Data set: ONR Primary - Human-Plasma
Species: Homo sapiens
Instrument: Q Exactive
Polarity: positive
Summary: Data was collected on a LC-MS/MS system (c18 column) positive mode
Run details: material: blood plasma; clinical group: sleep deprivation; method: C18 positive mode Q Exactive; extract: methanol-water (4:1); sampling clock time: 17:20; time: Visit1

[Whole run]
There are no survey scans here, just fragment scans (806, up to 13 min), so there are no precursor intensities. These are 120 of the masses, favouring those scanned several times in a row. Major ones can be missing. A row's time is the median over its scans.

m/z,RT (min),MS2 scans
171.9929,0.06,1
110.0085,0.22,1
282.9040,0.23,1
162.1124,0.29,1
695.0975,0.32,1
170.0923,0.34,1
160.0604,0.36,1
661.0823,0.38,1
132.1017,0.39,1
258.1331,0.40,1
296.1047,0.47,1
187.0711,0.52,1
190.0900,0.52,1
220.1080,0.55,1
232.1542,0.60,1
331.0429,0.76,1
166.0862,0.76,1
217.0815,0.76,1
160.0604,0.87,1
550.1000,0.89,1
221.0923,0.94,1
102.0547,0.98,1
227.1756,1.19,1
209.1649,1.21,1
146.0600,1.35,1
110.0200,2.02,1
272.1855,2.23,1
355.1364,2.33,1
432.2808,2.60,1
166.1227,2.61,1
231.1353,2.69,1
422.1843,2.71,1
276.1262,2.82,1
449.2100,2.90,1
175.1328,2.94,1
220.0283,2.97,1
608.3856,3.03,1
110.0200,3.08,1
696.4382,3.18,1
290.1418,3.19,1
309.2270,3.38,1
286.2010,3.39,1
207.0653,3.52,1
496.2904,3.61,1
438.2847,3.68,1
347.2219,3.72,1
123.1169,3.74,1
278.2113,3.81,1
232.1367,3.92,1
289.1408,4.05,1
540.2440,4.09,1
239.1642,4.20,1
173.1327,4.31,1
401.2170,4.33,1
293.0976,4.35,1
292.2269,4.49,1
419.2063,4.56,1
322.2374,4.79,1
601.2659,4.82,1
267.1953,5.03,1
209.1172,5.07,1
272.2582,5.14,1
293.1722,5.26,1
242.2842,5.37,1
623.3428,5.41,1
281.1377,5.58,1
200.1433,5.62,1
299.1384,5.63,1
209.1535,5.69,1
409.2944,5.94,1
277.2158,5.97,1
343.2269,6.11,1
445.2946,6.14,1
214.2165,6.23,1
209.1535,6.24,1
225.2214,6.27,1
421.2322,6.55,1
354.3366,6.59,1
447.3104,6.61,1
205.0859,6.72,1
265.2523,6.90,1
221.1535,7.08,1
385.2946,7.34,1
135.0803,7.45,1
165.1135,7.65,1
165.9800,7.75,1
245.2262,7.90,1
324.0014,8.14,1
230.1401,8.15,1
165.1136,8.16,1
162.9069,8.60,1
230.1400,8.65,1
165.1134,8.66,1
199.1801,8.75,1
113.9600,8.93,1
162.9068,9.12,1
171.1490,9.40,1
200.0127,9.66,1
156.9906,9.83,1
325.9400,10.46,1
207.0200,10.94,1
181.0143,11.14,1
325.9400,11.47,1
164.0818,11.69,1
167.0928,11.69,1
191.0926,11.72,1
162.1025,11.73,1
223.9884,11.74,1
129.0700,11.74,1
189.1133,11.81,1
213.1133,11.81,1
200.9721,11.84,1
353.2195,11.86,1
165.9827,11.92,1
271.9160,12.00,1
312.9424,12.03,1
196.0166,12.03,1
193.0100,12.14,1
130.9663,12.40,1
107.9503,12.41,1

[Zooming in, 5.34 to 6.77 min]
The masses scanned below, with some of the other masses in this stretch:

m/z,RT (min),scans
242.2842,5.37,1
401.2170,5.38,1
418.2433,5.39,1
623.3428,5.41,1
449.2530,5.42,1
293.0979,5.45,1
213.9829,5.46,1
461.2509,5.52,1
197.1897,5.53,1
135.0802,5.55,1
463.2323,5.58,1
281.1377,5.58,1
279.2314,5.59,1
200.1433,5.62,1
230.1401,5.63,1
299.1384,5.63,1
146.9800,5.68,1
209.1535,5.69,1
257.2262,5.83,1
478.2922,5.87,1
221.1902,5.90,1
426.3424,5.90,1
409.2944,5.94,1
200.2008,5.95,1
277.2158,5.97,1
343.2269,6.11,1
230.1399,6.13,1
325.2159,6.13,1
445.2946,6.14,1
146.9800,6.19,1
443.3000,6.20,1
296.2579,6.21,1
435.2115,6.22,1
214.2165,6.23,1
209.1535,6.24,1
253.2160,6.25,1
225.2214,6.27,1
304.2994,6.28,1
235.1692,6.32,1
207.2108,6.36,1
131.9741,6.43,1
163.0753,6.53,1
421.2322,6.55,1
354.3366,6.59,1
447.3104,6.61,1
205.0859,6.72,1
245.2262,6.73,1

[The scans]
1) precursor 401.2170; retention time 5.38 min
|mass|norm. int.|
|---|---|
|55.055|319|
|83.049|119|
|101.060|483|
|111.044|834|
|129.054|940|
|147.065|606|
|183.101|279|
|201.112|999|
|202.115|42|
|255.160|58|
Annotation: Composition C20H33O8+; not identified further.
Fragment ions: 201.112 = C10H17O4+; 183.101 = C10H15O3+; 147.065 = C6H11O4+; 129.054 = C6H9O3+; 111.044 = C6H7O2+; 101.060 = C5H9O2+; 83.049 = C5H7O+; 55.055 = C4H7+

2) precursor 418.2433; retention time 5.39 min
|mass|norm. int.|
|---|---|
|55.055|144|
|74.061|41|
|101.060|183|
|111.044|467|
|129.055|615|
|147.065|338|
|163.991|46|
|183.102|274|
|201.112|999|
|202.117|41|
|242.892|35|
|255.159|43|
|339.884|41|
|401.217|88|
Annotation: Composition C20H36NO8+; not identified further.
Fragment ions: 401.217 = C20H33O8+; 255.159 = C14H23O4+; 201.112 = C10H17O4+; 183.102 = C10H15O3+; 147.065 = C6H11O4+; 129.055 = C6H9O3+; 111.044 = C6H7O2+; 101.060 = C5H9O2+; 55.055 = C4H7+

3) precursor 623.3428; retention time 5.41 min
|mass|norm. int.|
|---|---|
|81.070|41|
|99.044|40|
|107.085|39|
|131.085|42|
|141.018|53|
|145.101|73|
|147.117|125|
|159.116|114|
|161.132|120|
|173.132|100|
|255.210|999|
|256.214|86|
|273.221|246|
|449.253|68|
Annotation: Likely formula C33H50O11 ([M+H]+, ion C33H51O11+). Class: Steroids and steroid derivatives.
Fragment ions: 449.253 = C25H37O7+; 273.221 = C19H29O+; 255.210 = C19H27+; 173.132 = C13H17+; 161.132 = C12H17+; 159.116 = C12H15+; 147.117 = C11H15+; 145.101 = C11H13+; 141.018 = C6H5O4+; 131.085 = C10H11+; 81.070 = C6H9+
Ranked candidates for C33H50O11 [M+H]+: CC1C2C(CC3C4CCC5CC(OC6OC(C(=O)O)C(O)C(O)C6O)CCC5(C)C4CCC32C)OC12CCC(C(=O)O)CO2 (in silico) 0.14; other 0.86

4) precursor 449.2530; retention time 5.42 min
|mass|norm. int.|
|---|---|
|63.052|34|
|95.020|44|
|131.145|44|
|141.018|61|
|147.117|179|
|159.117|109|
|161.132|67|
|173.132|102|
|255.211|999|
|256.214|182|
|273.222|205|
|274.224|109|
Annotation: Composition C25H37O7+; not identified further.
Fragment ions: 273.222 = C19H29O+; 255.211 = C19H27+; 173.132 = C13H17+; 161.132 = C12H17+; 159.117 = C12H15+; 147.117 = C11H15+; 141.018 = C6H5O4+

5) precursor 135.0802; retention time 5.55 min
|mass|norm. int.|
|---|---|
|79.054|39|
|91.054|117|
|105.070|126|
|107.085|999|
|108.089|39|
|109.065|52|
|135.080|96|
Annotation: Composition C9H11O+; not identified further.
Fragment ions: 135.080 = C9H11O+ (precursor); 109.065 = C7H9O+; 107.085 = C8H11+; 105.070 = C8H9+; 91.054 = C7H7+

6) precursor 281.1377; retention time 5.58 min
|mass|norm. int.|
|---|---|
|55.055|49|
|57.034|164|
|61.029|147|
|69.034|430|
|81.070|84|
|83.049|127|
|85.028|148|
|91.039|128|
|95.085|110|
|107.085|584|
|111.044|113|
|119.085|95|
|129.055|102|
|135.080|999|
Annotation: Composition C15H21O5+; not identified further.
Fragment ions: 135.080 = C9H11O+; 129.055 = C6H9O3+; 119.085 = C9H11+; 111.044 = C6H7O2+; 107.085 = C8H11+; 95.085 = C7H11+; 91.039 = C3H7O3+; 85.028 = C4H5O2+; 83.049 = C5H7O+; 81.070 = C6H9+; 69.034 = C4H5O+; 61.029 = C2H5O2+; 57.034 = C3H5O+; 55.055 = C4H7+
Ranked candidates for C15H22O6 [M+H-H2O]+: Cc1ccc(C2OC(CO)C(O)C(C(O)CO)O2)cc1C 0.27; Cc1ccc(C2OCC(O)C(C(O)C(O)CO)O2)cc1C 0.09; Cc1ccc(C2OCC(O)C(C(O)C(O)CO)O2)c(C)c1 0.07; other 0.57

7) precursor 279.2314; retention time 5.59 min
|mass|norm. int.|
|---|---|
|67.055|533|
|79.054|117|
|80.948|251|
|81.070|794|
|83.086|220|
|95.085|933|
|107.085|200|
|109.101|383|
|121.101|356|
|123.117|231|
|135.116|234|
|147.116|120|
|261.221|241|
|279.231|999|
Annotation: Composition C18H31O2+; not identified further.
Fragment ions: 279.231 = C18H31O2+ (precursor); 261.221 = C18H29O+; 147.116 = C11H15+; 135.116 = C10H15+; 123.117 = C9H15+; 121.101 = C9H13+; 109.101 = C8H13+; 107.085 = C8H11+; 95.085 = C7H11+; 83.086 = C6H11+; 81.070 = C6H9+; 79.054 = C6H7+; 67.055 = C5H7+

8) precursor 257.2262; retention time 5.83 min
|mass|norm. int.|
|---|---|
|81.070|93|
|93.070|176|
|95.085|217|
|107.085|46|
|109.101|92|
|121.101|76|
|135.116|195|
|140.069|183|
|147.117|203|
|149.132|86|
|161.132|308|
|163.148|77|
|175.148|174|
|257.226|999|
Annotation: Composition C19H29+; not identified further.
Fragment ions: 257.226 = C19H29+ (precursor); 175.148 = C13H19+; 163.148 = C12H19+; 161.132 = C12H17+; 149.132 = C11H17+; 147.117 = C11H15+; 135.116 = C10H15+; 121.101 = C9H13+; 109.101 = C8H13+; 107.085 = C8H11+; 95.085 = C7H11+; 93.070 = C7H9+; 81.070 = C6H9+
Ranked candidates: Androstane-3,17-diol, CC12CCC3C(CCC4CC(O)CCC43C)C1CCC2O as [M+H-2H2O]+ 0.16; CC12CCCC1C1CC=C3CC(O)CCC3(C)C1CC2 as [M+H-H2O]+ 0.09; CC12CCCC=C1CCC1C2CCC2(C)C(O)CCC12 as [M+H-H2O]+ 0.09; other 0.66

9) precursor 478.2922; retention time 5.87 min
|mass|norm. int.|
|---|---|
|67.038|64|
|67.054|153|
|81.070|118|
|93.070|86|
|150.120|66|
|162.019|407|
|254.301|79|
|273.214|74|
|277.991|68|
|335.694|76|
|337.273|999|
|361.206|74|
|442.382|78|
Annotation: Lipid: LPE 18:2 (C23H44NO7P, [M+H]+).
Fragment ions: 337.273 = C21H37O3+; 93.070 = C7H9+; 81.070 = C6H9+; 67.054 = C5H7+

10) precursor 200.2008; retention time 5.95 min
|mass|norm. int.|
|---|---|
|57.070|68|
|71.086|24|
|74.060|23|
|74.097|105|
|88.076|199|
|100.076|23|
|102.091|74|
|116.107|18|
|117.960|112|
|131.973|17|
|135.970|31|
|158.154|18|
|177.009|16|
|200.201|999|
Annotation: Likely formula C12H25NO ([M+H]+, ion C12H26NO+).
Fragment ions: 200.201 = C12H26NO+ (precursor); 158.154 = C9H20NO+; 116.107 = C6H14NO+; 102.091 = C5H12NO+; 100.076 = C5H10NO+; 88.076 = C4H10NO+; 74.097 = C4H12N+; 74.060 = C3H8NO+; 71.086 = C5H11+; 57.070 = C4H9+
Ranked candidates for C12H25NO [M+H]+: N,N-diethyloctanamide, CCCCCCCC(=O)N(CC)CC 0.09; Dodecanamide, CCCCCCCCCCCC(N)=O 0.07; other 0.84

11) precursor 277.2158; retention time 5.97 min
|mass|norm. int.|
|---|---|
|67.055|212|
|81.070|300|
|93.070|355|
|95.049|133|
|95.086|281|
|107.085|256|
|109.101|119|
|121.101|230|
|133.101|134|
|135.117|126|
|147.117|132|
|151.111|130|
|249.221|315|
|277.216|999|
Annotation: Composition C18H29O2+; not identified further.
Fragment ions: 277.216 = C18H29O2+ (precursor); 249.221 = C17H29O+; 151.111 = C10H15O+; 147.117 = C11H15+; 135.117 = C10H15+; 133.101 = C10H13+; 121.101 = C9H13+; 109.101 = C8H13+; 107.085 = C8H11+; 95.086 = C7H11+; 95.049 = C6H7O+; 93.070 = C7H9+; 81.070 = C6H9+; 67.055 = C5H7+

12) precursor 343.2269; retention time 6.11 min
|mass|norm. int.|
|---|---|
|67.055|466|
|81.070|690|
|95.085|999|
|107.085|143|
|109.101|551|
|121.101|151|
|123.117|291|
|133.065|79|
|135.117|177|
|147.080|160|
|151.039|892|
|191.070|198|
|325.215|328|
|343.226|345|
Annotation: [M+H]+ of C22H30O3. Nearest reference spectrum 2-Hydroxy-6-[(8Z,11Z)-8,11,14-pentadecatrien-1-yl]benzoic acid, C=CCC=CCC=CCCCCCCCc1cccc(O)c1C(=O)O; the fit is partial, so an isomer is as likely. Branching and double-bond position are not determined by this spectrum.
Fragment ions: 343.226 = C22H31O3+ (precursor); 325.215 = C22H29O2+; 191.070 = C11H11O3+; 151.039 = C8H7O3+; 147.080 = C10H11O+; 135.117 = C10H15+; 133.065 = C9H9O+; 123.117 = C9H15+; 121.101 = C9H13+; 109.101 = C8H13+; 107.085 = C8H11+; 95.085 = C7H11+; 81.070 = C6H9+

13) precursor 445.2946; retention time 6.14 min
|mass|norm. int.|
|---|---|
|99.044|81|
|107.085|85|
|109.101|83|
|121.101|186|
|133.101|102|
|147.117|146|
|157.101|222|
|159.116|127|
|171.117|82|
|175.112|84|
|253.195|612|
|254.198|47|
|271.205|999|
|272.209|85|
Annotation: Composition C27H41O5+; not identified further. Class: Steroids and steroid derivatives.
Fragment ions: 271.205 = C19H27O+; 253.195 = C19H25+; 175.112 = C12H15O+; 171.117 = C13H15+; 159.116 = C12H15+; 157.101 = C12H13+; 147.117 = C11H15+; 133.101 = C10H13+; 121.101 = C9H13+; 109.101 = C8H13+; 107.085 = C8H11+; 99.044 = C5H7O2+

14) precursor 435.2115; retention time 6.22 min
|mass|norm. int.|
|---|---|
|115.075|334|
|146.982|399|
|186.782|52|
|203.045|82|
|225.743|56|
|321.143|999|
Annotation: Likely formula C18H37O8P ([M+Na]+, ion C18H37NaO8P+). Class: Organic phosphoric acids and derivatives.
Fragment ions: 321.143 = C12H27NaO6P+; 203.045 = C6H13NaO4P+; 146.982 = C2H5NaO4P+; 115.075 = C6H11O2+
Ranked candidates for C18H37O8P [M+Na]+: bis(2-butoxyethyl) 2-(4-oxobutoxy)ethyl phosphate, CCCCOCCOP(=O)(OCCOCCCC)OCCOCCCC=O 0.11; CCCCOCCOP(=O)(OCCOCCCC)OCCOC(=O)CCC (in silico) 0.08; CCCCOCCOP(=O)(OCCOCCCC)OCCOC(=O)C(C)C (in silico) 0.03; other 0.78

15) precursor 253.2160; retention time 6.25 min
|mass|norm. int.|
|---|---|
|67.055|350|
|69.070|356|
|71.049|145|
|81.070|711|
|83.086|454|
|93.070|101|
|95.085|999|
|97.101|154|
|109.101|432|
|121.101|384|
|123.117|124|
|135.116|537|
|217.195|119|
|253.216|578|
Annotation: Composition C16H29O2+; not identified further. Class: Fatty Acyls.
Fragment ions: 253.216 = C16H29O2+ (precursor); 217.195 = C16H25+; 135.116 = C10H15+; 123.117 = C9H15+; 121.101 = C9H13+; 109.101 = C8H13+; 97.101 = C7H13+; 95.085 = C7H11+; 93.070 = C7H9+; 83.086 = C6H11+; 81.070 = C6H9+; 71.049 = C4H7O+; 69.070 = C5H9+; 67.055 = C5H7+

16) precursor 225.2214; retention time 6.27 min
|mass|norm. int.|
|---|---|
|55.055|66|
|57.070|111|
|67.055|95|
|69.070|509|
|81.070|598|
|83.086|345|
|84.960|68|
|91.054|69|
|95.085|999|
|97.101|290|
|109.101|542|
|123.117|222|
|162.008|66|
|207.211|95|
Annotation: Composition C15H29O+; not identified further.
Fragment ions: 207.211 = C15H27+; 123.117 = C9H15+; 109.101 = C8H13+; 97.101 = C7H13+; 95.085 = C7H11+; 83.086 = C6H11+; 81.070 = C6H9+; 69.070 = C5H9+; 67.055 = C5H7+; 57.070 = C4H9+; 55.055 = C4H7+

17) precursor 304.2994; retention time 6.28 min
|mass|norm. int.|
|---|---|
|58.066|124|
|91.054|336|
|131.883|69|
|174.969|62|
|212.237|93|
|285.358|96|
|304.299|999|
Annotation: Benzododecinium, CCCCCCCCCCCC[N+](C)(C)Cc1ccccc1 or a close isomer (C21H38N, [M]+).
Fragment ions: 304.299 = C21H38N+ (precursor); 212.237 = C14H30N+; 91.054 = C7H7+; 58.066 = C3H8N+

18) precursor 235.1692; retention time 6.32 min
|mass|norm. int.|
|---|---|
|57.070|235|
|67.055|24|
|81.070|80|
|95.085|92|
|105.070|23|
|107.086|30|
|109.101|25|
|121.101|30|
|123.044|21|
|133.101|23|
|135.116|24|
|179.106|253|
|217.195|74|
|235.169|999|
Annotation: Likely formula C15H22O2 ([M+H]+, ion C15H23O2+).
Fragment ions: 235.169 = C15H23O2+ (precursor); 179.106 = C11H15O2+; 135.116 = C10H15+; 133.101 = C10H13+; 123.044 = C7H7O2+; 121.101 = C9H13+; 109.101 = C8H13+; 107.086 = C8H11+; 105.070 = C8H9+; 95.085 = C7H11+; 81.070 = C6H9+; 67.055 = C5H7+; 57.070 = C4H9+
Ranked candidates for C15H22O2 [M+H]+: 3,5-Ditert-butyl-4-hydroxybenzaldehyde, CC(C)(C)c1cc(C=O)cc(C(C)(C)C)c1O 0.22; 3,5-Di-tert-butylsalicylaldehyde, CC(C)(C)c1cc(C=O)c(O)c(C(C)(C)C)c1 0.13; 3,5-Di-tert-butylbenzoic acid, CC(C)(C)c1cc(C(=O)O)cc(C(C)(C)C)c1 0.04; other 0.61

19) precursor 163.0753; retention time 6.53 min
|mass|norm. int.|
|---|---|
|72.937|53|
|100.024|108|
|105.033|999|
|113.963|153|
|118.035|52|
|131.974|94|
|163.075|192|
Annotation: Composition C10H11O2+; not identified further.
Fragment ions: 163.075 = C10H11O2+ (precursor); 105.033 = C7H5O+

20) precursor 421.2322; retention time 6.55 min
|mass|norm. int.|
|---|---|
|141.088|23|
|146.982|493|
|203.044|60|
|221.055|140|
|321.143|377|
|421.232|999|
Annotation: Likely formula C18H39O7P ([M+Na]+, ion C18H39NaO7P+). Class: Organic phosphoric acids and derivatives.
Fragment ions: 421.232 = C18H39NaO7P+ (precursor); 321.143 = C12H27NaO6P+; 221.055 = C6H15NaO5P+; 203.044 = C6H13NaO4P+; 146.982 = C2H5NaO4P+; 141.088 = C6H14NaO2+
Ranked candidates for C18H39O7P [M+Na]+: Tri(butoxyethyl)phosphate, CCCCOCCOP(=O)(OCCOCCCC)OCCOCCCC 0.17; other 0.83

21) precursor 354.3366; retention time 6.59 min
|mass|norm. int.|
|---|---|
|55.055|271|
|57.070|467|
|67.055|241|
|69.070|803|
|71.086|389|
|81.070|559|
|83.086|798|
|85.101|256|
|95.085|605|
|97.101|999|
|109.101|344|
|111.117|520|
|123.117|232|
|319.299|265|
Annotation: Level 3: related to FA 22:1 amide, with +O (+15.9949 Da). That gives C22H43NO2 ([M+H]+). Most simply an extra oxygen (hydroxylated or oxidized form), position undetermined. The formula is firmer than the structure.
Fragment ions: 319.299 = C22H39O+; 123.117 = C9H15+; 111.117 = C8H15+; 109.101 = C8H13+; 97.101 = C7H13+; 95.085 = C7H11+; 85.101 = C6H13+; 83.086 = C6H11+; 81.070 = C6H9+; 71.086 = C5H11+; 69.070 = C5H9+; 67.055 = C5H7+; 57.070 = C4H9+; 55.055 = C4H7+

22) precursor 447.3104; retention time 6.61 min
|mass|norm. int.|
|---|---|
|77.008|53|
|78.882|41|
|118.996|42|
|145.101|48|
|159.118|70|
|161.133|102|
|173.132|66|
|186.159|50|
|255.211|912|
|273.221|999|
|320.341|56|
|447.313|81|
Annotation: Likely formula C27H42O5 ([M+H]+, ion C27H43O5+).
Fragment ions: 447.313 = C27H43O5+ (precursor); 273.221 = C19H29O+; 255.211 = C19H27+; 173.132 = C13H17+; 161.133 = C12H17+; 159.118 = C12H15+; 145.101 = C11H13+

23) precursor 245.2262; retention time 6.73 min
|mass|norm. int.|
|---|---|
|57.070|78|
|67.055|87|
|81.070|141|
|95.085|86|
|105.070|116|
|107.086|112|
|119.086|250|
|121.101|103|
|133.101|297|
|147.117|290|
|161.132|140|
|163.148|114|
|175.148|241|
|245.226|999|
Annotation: Composition C18H29+; not identified further.
Fragment ions: 245.226 = C18H29+ (precursor); 175.148 = C13H19+; 163.148 = C12H19+; 161.132 = C12H17+; 147.117 = C11H15+; 133.101 = C10H13+; 121.101 = C9H13+; 119.086 = C9H11+; 107.086 = C8H11+; 105.070 = C8H9+; 95.085 = C7H11+; 81.070 = C6H9+; 67.055 = C5H7+; 57.070 = C4H9+

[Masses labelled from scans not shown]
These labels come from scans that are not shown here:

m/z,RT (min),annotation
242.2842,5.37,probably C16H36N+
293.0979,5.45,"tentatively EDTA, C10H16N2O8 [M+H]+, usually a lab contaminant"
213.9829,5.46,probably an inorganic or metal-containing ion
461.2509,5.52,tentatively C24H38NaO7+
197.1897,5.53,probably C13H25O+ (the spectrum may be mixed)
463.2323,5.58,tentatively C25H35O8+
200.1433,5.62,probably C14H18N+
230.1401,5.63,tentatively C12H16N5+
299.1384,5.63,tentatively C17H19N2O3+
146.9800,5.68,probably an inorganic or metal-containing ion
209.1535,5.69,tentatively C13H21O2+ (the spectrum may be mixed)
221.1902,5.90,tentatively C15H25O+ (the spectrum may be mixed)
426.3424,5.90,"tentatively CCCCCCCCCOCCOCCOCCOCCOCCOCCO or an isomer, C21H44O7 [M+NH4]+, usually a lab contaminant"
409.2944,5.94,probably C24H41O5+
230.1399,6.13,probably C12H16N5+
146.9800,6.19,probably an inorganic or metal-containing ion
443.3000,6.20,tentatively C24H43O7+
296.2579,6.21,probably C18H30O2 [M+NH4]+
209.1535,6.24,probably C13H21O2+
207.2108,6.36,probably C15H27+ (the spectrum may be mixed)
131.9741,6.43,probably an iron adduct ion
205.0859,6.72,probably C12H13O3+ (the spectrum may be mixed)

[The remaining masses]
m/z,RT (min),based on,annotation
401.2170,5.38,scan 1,C20H33O8+
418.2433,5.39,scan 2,C20H36NO8+
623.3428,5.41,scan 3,probably C33H50O11 [M+H]+
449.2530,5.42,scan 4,C25H37O7+
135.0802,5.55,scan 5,C9H11O+
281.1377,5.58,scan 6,C15H21O5+
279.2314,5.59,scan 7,C18H31O2+
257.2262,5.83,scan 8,C19H29+
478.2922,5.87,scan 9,"LPE 18:2, C23H44NO7P [M+H]+"
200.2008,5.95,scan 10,probably C12H25NO [M+H]+
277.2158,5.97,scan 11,C18H29O2+
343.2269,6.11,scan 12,"tentatively 2-Hydroxy-6-[(8Z,11Z)-8,11,14-pentadecatrien-1-yl]benzoic acid or an isomer, C22H30O3 [M+H]+"
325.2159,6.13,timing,probably [M+H-H2O]+ of the molecule that gives 343.2269 (C22H30O3)
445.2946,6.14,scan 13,C27H41O5+
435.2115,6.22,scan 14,probably C18H37O8P [M+Na]+
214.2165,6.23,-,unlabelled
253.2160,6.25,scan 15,C16H29O2+
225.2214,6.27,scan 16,C15H29O+
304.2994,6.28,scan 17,"Benzododecinium or an isomer, C21H38N [M]+, usually a lab contaminant"
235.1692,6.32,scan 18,probably C15H22O2 [M+H]+
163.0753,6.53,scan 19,C10H11O2+
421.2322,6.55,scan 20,probably C18H39O7P [M+Na]+
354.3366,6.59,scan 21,probably C22H43NO2 [M+H]+
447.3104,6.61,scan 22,probably C27H42O5 [M+H]+
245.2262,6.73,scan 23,C18H29+

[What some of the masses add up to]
- At 6.11 min, 2 masses probably come from one molecule, tentatively 2-Hydroxy-6-[(8Z,11Z)-8,11,14-pentadecatrien-1-yl]benzoic acid or an isomer (C22H30O3): 343.2269 [M+H]+ and 325.2159 [M+H-H2O]+.